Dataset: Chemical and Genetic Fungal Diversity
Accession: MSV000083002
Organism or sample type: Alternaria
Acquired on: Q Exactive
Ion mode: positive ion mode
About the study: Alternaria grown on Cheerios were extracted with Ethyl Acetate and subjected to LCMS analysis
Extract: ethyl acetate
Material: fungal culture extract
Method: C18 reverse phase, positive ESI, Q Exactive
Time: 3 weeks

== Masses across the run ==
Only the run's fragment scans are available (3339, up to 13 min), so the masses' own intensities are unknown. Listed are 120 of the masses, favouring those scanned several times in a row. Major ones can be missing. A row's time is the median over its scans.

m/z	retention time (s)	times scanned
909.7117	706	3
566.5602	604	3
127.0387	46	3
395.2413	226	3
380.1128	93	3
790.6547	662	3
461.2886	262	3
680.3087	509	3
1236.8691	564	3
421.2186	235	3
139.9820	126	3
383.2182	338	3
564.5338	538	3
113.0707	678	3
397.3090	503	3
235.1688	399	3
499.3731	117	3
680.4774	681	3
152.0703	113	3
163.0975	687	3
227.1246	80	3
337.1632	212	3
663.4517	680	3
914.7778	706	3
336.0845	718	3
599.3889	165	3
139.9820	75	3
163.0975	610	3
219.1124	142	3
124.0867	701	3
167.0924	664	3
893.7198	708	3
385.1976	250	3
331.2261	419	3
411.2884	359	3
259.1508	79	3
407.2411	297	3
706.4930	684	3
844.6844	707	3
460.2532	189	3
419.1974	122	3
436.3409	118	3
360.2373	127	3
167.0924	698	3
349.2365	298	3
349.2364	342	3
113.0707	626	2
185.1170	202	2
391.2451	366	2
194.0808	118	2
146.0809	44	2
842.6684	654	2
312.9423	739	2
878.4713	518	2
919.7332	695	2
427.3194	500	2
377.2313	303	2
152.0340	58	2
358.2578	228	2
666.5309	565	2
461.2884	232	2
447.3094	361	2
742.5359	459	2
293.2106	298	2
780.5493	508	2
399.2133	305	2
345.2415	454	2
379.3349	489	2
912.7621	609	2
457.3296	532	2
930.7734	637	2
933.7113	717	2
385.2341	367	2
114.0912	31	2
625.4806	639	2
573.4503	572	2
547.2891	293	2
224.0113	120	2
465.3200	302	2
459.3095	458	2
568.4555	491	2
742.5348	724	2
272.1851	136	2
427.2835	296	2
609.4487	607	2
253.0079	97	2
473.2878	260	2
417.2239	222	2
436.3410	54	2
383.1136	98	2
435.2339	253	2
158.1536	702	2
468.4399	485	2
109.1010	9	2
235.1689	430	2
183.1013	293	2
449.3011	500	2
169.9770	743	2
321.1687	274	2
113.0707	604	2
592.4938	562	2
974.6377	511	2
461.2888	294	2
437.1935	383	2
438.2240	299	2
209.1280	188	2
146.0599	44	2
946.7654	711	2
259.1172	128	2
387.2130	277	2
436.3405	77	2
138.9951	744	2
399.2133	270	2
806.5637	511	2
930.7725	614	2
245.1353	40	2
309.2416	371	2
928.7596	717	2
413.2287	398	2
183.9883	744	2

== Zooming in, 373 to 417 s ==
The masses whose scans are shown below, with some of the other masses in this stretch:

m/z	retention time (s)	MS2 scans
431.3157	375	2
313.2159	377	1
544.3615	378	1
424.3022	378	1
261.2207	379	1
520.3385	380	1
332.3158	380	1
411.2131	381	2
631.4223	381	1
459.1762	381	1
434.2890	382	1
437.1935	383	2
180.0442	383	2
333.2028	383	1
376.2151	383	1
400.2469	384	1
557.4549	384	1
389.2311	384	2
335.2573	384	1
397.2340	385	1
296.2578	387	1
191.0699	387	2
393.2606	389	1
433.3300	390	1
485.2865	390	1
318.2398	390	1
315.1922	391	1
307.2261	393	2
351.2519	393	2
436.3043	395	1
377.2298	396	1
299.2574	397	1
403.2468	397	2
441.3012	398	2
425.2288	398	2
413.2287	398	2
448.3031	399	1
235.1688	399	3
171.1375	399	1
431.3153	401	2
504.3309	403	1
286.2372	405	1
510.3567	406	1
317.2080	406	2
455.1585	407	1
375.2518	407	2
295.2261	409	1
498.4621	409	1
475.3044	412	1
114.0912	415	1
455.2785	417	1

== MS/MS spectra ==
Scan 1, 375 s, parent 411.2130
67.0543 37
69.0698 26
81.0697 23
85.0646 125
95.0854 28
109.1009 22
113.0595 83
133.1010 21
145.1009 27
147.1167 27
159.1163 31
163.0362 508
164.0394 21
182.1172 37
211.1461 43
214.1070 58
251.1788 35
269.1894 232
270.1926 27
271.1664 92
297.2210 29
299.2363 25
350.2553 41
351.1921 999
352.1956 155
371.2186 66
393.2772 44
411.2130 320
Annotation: Likely formula C23H32O5 ([M+Na]+, ion C23H32NaO5+). Estimated probability 0.95.
Peaks:
  411.2130 C23H32NaO5+ (precursor)
  351.1921 C21H28NaO3+ (loss of C2H4O2)
  271.1664 C16H24NaO2+ (loss of C7H8O3)
  269.1894 C19H25O+ (loss of C4H7NaO4)
  163.0362 C7H8NaO3+
  113.0595 C6H9O2+
  85.0646 C5H9O+

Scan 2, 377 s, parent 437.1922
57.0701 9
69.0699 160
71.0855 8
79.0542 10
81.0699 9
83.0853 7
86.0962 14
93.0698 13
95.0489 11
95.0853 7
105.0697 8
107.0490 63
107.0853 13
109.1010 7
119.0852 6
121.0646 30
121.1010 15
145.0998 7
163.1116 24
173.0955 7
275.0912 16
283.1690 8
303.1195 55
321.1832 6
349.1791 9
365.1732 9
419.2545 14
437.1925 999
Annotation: Small ions: 163.1116 C11H15O+, 121.0646 C8H9O+, 107.0853 C8H11+, 107.0490 C7H7O+, 95.0489 C6H7O+, 93.0698 C7H9+, 86.0962 C5H12N+, 81.0699 C6H9+, 79.0542 C6H7+, 69.0699 C5H9+, 57.0701 C4H9+. Candidate ion formulas, none certain: C24H30NaO6+ 0.25.

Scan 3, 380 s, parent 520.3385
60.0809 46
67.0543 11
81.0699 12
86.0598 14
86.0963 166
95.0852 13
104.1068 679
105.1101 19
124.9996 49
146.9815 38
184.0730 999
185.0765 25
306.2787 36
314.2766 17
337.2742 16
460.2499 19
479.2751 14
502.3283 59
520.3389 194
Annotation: Likely formula C26H50NO7P ([M+H]+, ion C26H51NO7P+). Estimated probability 0.95. Likely class: Glycerophospholipids.
Peaks:
  520.3389 C26H51NO7P+ (precursor)
  502.3283 C26H49NO6P+ (loss of H2O)
  184.0730 C5H15NO4P+
  124.9996 C2H6O4P+
  104.1068 C5H14NO+
  86.0963 C5H12N+
  60.0809 C3H10N+

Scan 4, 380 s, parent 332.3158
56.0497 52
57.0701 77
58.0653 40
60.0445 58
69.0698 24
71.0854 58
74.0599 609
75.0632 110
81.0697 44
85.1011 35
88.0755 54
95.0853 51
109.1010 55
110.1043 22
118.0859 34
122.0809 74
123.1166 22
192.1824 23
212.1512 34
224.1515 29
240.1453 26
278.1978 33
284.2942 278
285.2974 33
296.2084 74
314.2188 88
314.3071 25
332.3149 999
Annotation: Tentative composition C19H42NO3+. This scan alone may not settle the call. Estimated probability 0.80.
Peaks:
  332.3149 C19H42NO3+ (precursor)
  284.2942 C18H38NO+ (loss of CH4O2)
  122.0809 C4H12NO3+
  118.0859 C5H12NO2+
  109.1010 C8H13+
  95.0853 C7H11+
  88.0755 C4H10NO+
  85.1011 C6H13+
  81.0697 C6H9+
  74.0599 C3H8NO+
  71.0854 C5H11+
  69.0698 C5H9+
  60.0445 C2H6NO+
  58.0653 C3H8N+
  57.0701 C4H9+
  56.0497 C3H6N+
Possible structures for C19H42NO3 [M]+ (probability):
  CCCCCCCCCCCCCCC[N+](O)(CCO)CCO (in silico) 10%
  other 90%

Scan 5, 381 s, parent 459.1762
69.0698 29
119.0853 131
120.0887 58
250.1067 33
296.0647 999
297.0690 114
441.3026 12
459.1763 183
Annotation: Likely formula C26H28O6 ([M+Na]+, ion C26H28NaO6+). Estimated probability 0.85.
Peaks:
  459.1763 C26H28NaO6+ (precursor)
  296.0647 C15H13NaO5+•
  119.0853 C9H11+

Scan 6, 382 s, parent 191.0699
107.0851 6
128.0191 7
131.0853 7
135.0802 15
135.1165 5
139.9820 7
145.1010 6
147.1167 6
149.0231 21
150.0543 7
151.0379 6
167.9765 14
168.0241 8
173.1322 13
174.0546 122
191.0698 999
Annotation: Likely calcium adduct ion: CaC5H15N2O3+. Estimated probability 0.57.

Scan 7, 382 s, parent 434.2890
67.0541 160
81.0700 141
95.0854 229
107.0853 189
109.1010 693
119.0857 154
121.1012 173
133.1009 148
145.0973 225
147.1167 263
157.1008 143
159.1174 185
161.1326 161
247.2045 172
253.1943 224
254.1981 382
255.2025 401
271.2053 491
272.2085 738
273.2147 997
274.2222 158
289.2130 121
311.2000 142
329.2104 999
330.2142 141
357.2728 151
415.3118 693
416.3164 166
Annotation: Likely formula C25H36O5 ([M+NH4]+, ion C25H40NO5+). Estimated probability 0.83.
Peaks:
  329.2104 C21H29O3+ (loss of C4H11NO2)
  271.2053 C19H27O+ (loss of C6H13NO4)
  253.1943 C19H25+ (loss of C6H15NO5)
  247.2045 C17H27O+ (loss of C8H13NO4)
  161.1326 C12H17+
  159.1174 C12H15+
  157.1008 C12H13+
  147.1167 C11H15+
  133.1009 C10H13+
  119.0857 C9H11+
  109.1010 C8H13+
  107.0853 C8H11+
  95.0854 C7H11+
  81.0700 C6H9+
  67.0541 C5H7+

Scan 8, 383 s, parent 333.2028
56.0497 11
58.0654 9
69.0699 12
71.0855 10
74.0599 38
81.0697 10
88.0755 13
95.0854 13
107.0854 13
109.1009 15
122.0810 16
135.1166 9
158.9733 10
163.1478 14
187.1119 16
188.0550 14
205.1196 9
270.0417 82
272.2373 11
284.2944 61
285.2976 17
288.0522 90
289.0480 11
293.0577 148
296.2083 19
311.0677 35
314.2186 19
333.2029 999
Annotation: Tentative composition C18H30NaO4+. This scan alone may not settle the call.

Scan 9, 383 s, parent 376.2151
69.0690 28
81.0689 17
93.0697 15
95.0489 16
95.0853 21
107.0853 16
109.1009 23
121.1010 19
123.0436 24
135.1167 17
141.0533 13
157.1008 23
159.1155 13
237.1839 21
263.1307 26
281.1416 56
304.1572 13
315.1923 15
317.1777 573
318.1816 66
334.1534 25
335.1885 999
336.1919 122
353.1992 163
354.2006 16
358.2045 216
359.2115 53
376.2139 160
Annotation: Neutral losses: H2O to 358.2045. Candidate ion formulas, none certain: C18H34NO5S+ 0.12.

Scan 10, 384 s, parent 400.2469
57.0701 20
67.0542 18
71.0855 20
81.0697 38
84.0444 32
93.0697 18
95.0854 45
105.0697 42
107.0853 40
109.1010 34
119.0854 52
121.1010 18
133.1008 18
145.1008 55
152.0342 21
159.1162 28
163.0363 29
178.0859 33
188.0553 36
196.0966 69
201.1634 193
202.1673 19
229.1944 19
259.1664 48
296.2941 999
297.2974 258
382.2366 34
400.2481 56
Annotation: The ion is C24H34NO4+. Much of the strong signal is not assigned to this ion.

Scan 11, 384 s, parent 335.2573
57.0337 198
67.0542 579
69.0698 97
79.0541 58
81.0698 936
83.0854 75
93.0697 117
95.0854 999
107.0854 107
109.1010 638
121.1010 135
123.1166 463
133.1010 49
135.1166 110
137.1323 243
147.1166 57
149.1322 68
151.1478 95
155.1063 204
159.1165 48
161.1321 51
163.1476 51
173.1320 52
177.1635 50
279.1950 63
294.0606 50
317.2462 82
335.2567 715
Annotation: A weak lead: MG 18:3, C21H36O4, [M+H-H2O]+. Estimated probability 0.64.
Peaks:
  335.2567 C21H35O3+ (precursor)
  317.2462 C21H33O2+ (loss of H2O)
  279.1950 C17H27O3+ (loss of C4H8)
  177.1635 C13H21+ (loss of C8H14O3)
  173.1320 C13H17+ (loss of C8H18O3)
  163.1476 C12H19+ (loss of C9H16O3)
  161.1321 C12H17+ (loss of C9H18O3)
  159.1165 C12H15+ (loss of C9H20O3)
  155.1063 C9H15O2+ (loss of C12H20O)
  151.1478 C11H19+ (loss of C10H16O3)
  149.1322 C11H17+ (loss of C10H18O3)
  147.1166 C11H15+ (loss of C10H20O3)
  137.1323 C10H17+ (loss of C11H18O3)
  135.1166 C10H15+
  133.1010 C10H13+
  123.1166 C9H15+
  109.1010 C8H13+
  107.0854 C8H11+
  95.0854 C7H11+
  93.0697 C7H9+
  83.0854 C6H11+
  81.0698 C6H9+
  79.0541 C6H7+
  69.0698 C5H9+
  67.0542 C5H7+
  57.0337 C3H5O+

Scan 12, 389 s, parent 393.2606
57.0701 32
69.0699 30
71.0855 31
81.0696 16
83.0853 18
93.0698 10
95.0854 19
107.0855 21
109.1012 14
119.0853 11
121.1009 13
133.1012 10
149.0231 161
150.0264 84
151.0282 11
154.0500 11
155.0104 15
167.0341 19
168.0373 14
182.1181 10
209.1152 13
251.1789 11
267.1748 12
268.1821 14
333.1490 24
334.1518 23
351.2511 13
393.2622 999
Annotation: Tentative composition C21H38NaO5+. This scan alone may not settle the call.

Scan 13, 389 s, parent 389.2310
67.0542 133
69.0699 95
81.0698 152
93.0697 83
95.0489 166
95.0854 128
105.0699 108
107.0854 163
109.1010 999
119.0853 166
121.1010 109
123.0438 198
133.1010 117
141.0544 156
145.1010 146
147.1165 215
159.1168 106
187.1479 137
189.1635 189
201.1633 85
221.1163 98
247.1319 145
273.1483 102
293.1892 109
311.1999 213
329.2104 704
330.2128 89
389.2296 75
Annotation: This mass peaks at the same time as that of scan 1, and the two masses fit one molecule, C23H32O5, as [M+Na]+ there and [M+H]+ here. The ion is then C23H33O5+.
Peaks:
  389.2296 C23H33O5+ (precursor)
  329.2104 C21H29O3+ (loss of C2H4O2)
  311.1999 C21H27O2+ (loss of C2H6O3)
  293.1892 C21H25O+
  273.1483 C17H21O3+ (loss of C6H12O2)
  247.1319 C15H19O3+ (loss of C8H14O2)
  221.1163 C13H17O3+ (loss of C10H16O2)
  201.1633 C15H21+ (loss of C8H12O5)
  189.1635 C14H21+
  187.1479 C14H19+
  159.1168 C12H15+
  147.1165 C11H15+
  145.1010 C11H13+
  141.0544 C7H9O3+
  133.1010 C10H13+
  123.0438 C7H7O2+
  119.0853 C9H11+
  109.1010 C8H13+
  107.0854 C8H11+
  105.0699 C8H9+
  95.0854 C7H11+
  95.0489 C6H7O+
  93.0697 C7H9+
  81.0698 C6H9+
  69.0699 C5H9+
  67.0542 C5H7+
Possible structures for C23H32O5 [M+H]+ (probability):
  Tricycloalternarene b, CC(=O)OCC(C)=CCCC(C)C1=CCC2(C)OC3=C(CC12)C(=O)C(O)CC3 11%
  CC(=O)OC(C)(C)C=CCC(C)C1=CCC2(C)OC3=C(CC12)C(=O)C(O)CC3 (in silico) 4%
  CC(=O)OCC(C)=CCCC(C)C1=CCC2(C)OC3=C(CC12)C(=O)CCC3O (in silico) 4%
  other 81%

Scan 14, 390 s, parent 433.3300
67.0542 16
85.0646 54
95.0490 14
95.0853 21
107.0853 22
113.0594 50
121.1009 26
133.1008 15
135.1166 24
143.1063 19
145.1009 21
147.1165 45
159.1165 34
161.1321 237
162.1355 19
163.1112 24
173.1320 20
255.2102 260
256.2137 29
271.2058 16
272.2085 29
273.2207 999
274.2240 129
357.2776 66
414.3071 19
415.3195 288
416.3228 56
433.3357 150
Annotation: Tentatively Barbourgenin, CC1C2C(CC3C4CCC5CC(O)CCC5(C)C4CCC32C)OC12CCC(CO)CO2 or a related isomer (C27H44O4, [M+H]+). Estimated probability 0.51.
Peaks:
  415.3195 C27H43O3+ (loss of H2O)
  357.2776 C24H37O2+ (loss of C3H8O2)
  273.2207 C19H29O+ (loss of C8H16O3)
  255.2102 C19H27+ (loss of C8H18O4)
  161.1321 C12H17+
  147.1165 C11H15+
  113.0594 C6H9O2+
  85.0646 C5H9O+
Possible structures for C27H44O4 [M+H]+ (probability):
  Barbourgenin, CC1C2C(CC3C4CCC5CC(O)CCC5(C)C4CCC32C)OC12CCC(CO)CO2 5%
  CC1C2C(CC3C4CCC5CC(O)CCC5(C)C4CCC32C)OC12CCC(C)(O)CO2 5%
  CC1COC2(OC3CC4C5CCC6CC(O)CCC6(C)C5CCC4(C)C3C2C)C(O)C1 4%
  CC1COC(C2(O)OC3CC4C5CCC6CC(O)CCC6(C)C5CCC4(C)C3C2C)C1 3%
  other 83%

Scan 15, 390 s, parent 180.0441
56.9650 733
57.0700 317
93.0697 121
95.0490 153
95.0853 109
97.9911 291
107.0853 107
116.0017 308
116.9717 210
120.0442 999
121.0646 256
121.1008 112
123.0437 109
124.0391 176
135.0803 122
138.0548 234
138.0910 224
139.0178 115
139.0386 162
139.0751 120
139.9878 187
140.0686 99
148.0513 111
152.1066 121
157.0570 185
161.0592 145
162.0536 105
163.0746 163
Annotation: Small ions: 57.0700 C4H9+.

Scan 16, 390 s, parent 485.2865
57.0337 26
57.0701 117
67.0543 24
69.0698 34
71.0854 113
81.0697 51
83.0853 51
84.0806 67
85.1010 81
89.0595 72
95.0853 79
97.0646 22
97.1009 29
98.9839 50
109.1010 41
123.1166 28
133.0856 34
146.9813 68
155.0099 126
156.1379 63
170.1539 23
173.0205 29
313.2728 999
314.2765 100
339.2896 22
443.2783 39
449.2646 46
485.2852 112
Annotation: A weak lead: LPG 16:0, C22H45O9P, [M+H]+. Estimated probability 0.65.
Peaks:
  485.2852 C22H46O9P+ (precursor)
  449.2646 C22H42O7P+ (loss of 2 H2O)
  313.2728 C19H37O3+ (loss of C3H9O6P)
  155.0099 C3H8O5P+
  109.1010 C8H13+
  98.9839 H4O4P+
  95.0853 C7H11+
  89.0595 C4H9O2+
  85.1010 C6H13+
  83.0853 C6H11+
  81.0697 C6H9+
  71.0854 C5H11+
  57.0701 C4H9+

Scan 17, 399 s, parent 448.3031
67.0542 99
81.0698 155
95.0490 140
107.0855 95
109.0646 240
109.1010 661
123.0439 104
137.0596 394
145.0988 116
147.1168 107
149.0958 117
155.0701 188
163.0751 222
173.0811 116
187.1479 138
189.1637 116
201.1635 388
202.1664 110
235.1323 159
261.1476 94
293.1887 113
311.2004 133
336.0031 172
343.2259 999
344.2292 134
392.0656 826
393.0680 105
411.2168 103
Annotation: Likely formula C26H38O5 ([M+NH4]+, ion C26H42NO5+). Estimated probability 0.98. Likely class: Prenol lipids.
Peaks:
  343.2259 C22H31O3+ (loss of C4H11NO2)
  261.1476 C16H21O3+ (loss of C10H21NO2)
  235.1323 C14H19O3+
  201.1635 C15H21+
  189.1637 C14H21+
  187.1479 C14H19+
  173.0811 C8H13O4+
  163.0751 C10H11O2+
  155.0701 C8H11O3+
  149.0958 C10H13O+
  147.1168 C11H15+
  137.0596 C8H9O2+
  123.0439 C7H7O2+
  109.1010 C8H13+
  109.0646 C7H9O+
  107.0855 C8H11+
  95.0490 C6H7O+
  81.0698 C6H9+
  67.0542 C5H7+

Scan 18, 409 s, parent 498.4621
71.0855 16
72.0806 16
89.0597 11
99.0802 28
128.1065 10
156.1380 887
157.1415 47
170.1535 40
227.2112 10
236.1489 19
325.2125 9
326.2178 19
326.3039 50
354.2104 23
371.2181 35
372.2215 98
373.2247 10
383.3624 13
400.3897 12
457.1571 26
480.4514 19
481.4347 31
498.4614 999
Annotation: Likely formula C29H59N3O3 ([M+H]+, ion C29H60N3O3+). Estimated probability 0.72.
Peaks:
  498.4614 C29H60N3O3+ (precursor)
  326.3039 C20H40NO2+ (loss of C9H20N2O)
  170.1535 C10H20NO+
  156.1380 C9H18NO+

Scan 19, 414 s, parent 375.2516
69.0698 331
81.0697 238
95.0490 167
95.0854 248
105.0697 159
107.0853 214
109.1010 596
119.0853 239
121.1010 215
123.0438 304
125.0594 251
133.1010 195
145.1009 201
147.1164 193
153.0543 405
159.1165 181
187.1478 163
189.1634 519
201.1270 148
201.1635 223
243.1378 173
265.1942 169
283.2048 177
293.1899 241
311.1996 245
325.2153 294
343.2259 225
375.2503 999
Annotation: The ion is C23H35O4+. Estimated probability 0.99. Likely class: Prenol lipids.
Peaks:
  375.2503 C23H35O4+ (precursor)
  343.2259 C22H31O3+ (loss of CH4O)
  325.2153 C22H29O2+
  311.1996 C21H27O2+
  293.1899 C21H25O+
  283.2048 C20H27O+ (loss of C3H8O3)
  265.1942 C20H25+
  243.1378 C16H19O2+ (loss of C7H16O2)
  201.1635 C15H21+ (loss of C8H14O4)
  201.1270 C14H17O+ (loss of C9H18O3)
  189.1634 C14H21+ (loss of C9H14O4)
  187.1478 C14H19+ (loss of C9H16O4)
  159.1165 C12H15+
  153.0543 C8H9O3+
  147.1164 C11H15+
  145.1009 C11H13+
  133.1010 C10H13+
  125.0594 C7H9O2+
  123.0438 C7H7O2+
  119.0853 C9H11+
  109.1010 C8H13+
  107.0853 C8H11+
  105.0697 C8H9+
  95.0854 C7H11+
  95.0490 C6H7O+
  81.0697 C6H9+
  69.0698 C5H9+

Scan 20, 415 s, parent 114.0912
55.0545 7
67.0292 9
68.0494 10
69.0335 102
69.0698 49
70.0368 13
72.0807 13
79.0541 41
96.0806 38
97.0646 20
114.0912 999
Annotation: Likely Caprolactam, OC1=NCCCCC1 (C6H11NO, [M+H]+). Estimated probability 0.76.
Peaks:
  114.0912 C6H12NO+ (precursor)
  97.0646 C6H9O+ (loss of NH3)
  96.0806 C6H10N+ (loss of H2O)
  79.0541 C6H7+ (loss of H2O + NH3)
  72.0807 C4H10N+ (loss of C2H2O)
  69.0698 C5H9+ (loss of CH3NO)
  69.0335 C4H5O+ (loss of C2H7N)
  68.0494 C4H6N+ (loss of C2H6O)
  55.0545 C4H7+ (loss of C2H5NO)
Possible structures (probability):
  Caprolactam, OC1=NCCCCC1 as [M+H]+ 76%
  Aminocaproic acid, NCCCCCC(=O)O as [M+H-H2O]+ 8%
  other 16%

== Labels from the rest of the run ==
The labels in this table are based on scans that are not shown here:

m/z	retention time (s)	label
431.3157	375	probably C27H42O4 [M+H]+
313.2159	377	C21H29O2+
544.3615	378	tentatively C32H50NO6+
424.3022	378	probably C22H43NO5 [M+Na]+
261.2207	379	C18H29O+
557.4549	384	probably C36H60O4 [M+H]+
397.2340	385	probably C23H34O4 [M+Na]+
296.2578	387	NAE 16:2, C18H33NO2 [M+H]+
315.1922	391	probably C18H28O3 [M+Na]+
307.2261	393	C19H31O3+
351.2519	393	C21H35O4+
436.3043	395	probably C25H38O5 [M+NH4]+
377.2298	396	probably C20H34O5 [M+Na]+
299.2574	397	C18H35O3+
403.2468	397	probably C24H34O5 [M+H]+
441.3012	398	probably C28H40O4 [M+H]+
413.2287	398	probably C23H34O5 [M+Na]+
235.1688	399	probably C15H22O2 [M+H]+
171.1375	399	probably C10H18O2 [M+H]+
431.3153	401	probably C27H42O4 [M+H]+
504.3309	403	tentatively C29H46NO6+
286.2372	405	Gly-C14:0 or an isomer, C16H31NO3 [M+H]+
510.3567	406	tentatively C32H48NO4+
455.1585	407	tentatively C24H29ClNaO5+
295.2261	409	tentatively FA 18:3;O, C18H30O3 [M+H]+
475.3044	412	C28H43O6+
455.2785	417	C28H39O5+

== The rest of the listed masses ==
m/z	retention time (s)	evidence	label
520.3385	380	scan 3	probably C26H50NO7P [M+H]+
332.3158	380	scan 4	tentatively C19H42NO3+
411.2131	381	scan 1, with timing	probably [M+Na]+ of the molecule that gives 389.2311 (C23H32O5)
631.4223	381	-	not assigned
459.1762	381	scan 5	probably C26H28O6 [M+Na]+
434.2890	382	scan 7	probably C25H36O5 [M+NH4]+
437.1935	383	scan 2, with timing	probably [M+H]+ of the molecule that gives 459.1762 (C26H28O6)
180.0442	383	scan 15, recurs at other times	not assigned (perhaps background, or a peak's tail)
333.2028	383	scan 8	tentatively C18H30NaO4+
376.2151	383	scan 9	not assigned
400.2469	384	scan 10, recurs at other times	probably C24H34NO4+ (the spectrum may be mixed) (perhaps background, or a peak's tail)
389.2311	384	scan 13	probably C23H32O5 [M+H]+
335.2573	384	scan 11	tentatively MG 18:3, C21H36O4 [M+H-H2O]+
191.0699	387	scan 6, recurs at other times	probably a calcium adduct ion (perhaps background, or a peak's tail)
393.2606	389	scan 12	tentatively C21H38NaO5+
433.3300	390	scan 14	tentatively Barbourgenin or an isomer, C27H44O4 [M+H]+
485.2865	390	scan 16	tentatively LPG 16:0, C22H45O9P [M+H]+
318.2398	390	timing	probably [M+Na]+ of the molecule that gives 296.2578 (NAE 16:2)
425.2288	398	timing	probably [M+Na]+ of the molecule that gives 403.2468 (C24H34O5)
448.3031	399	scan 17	probably C26H38O5 [M+NH4]+
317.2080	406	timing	probably [M+Na]+ of the molecule that gives 295.2261 (tentatively FA 18:3;O)
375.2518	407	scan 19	C23H35O4+
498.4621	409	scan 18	probably C29H59N3O3 [M+H]+
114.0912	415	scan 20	likely Caprolactam, C6H11NO [M+H]+, usually a lab contaminant

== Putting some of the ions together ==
- At 381 s, 2 masses probably come from one molecule, C26H28O6: 459.1762 [M+Na]+ and 437.1935 [M+H]+.
- At 384 s, 2 masses probably come from one molecule, C23H32O5: 389.2311 [M+H]+ and 411.2131 [M+Na]+.
- At 387 s, 2 masses probably come from one molecule, NAE 16:2 (C18H33NO2): 296.2578 [M+H]+ and 318.2398 [M+Na]+.
- At 397 s, 2 masses probably come from one molecule, C24H34O5: 403.2468 [M+H]+ and 425.2288 [M+Na]+.
- At 409 s, 2 masses probably come from one molecule, tentatively FA 18:3;O (C18H30O3): 295.2261 [M+H]+ and 317.2080 [M+Na]+.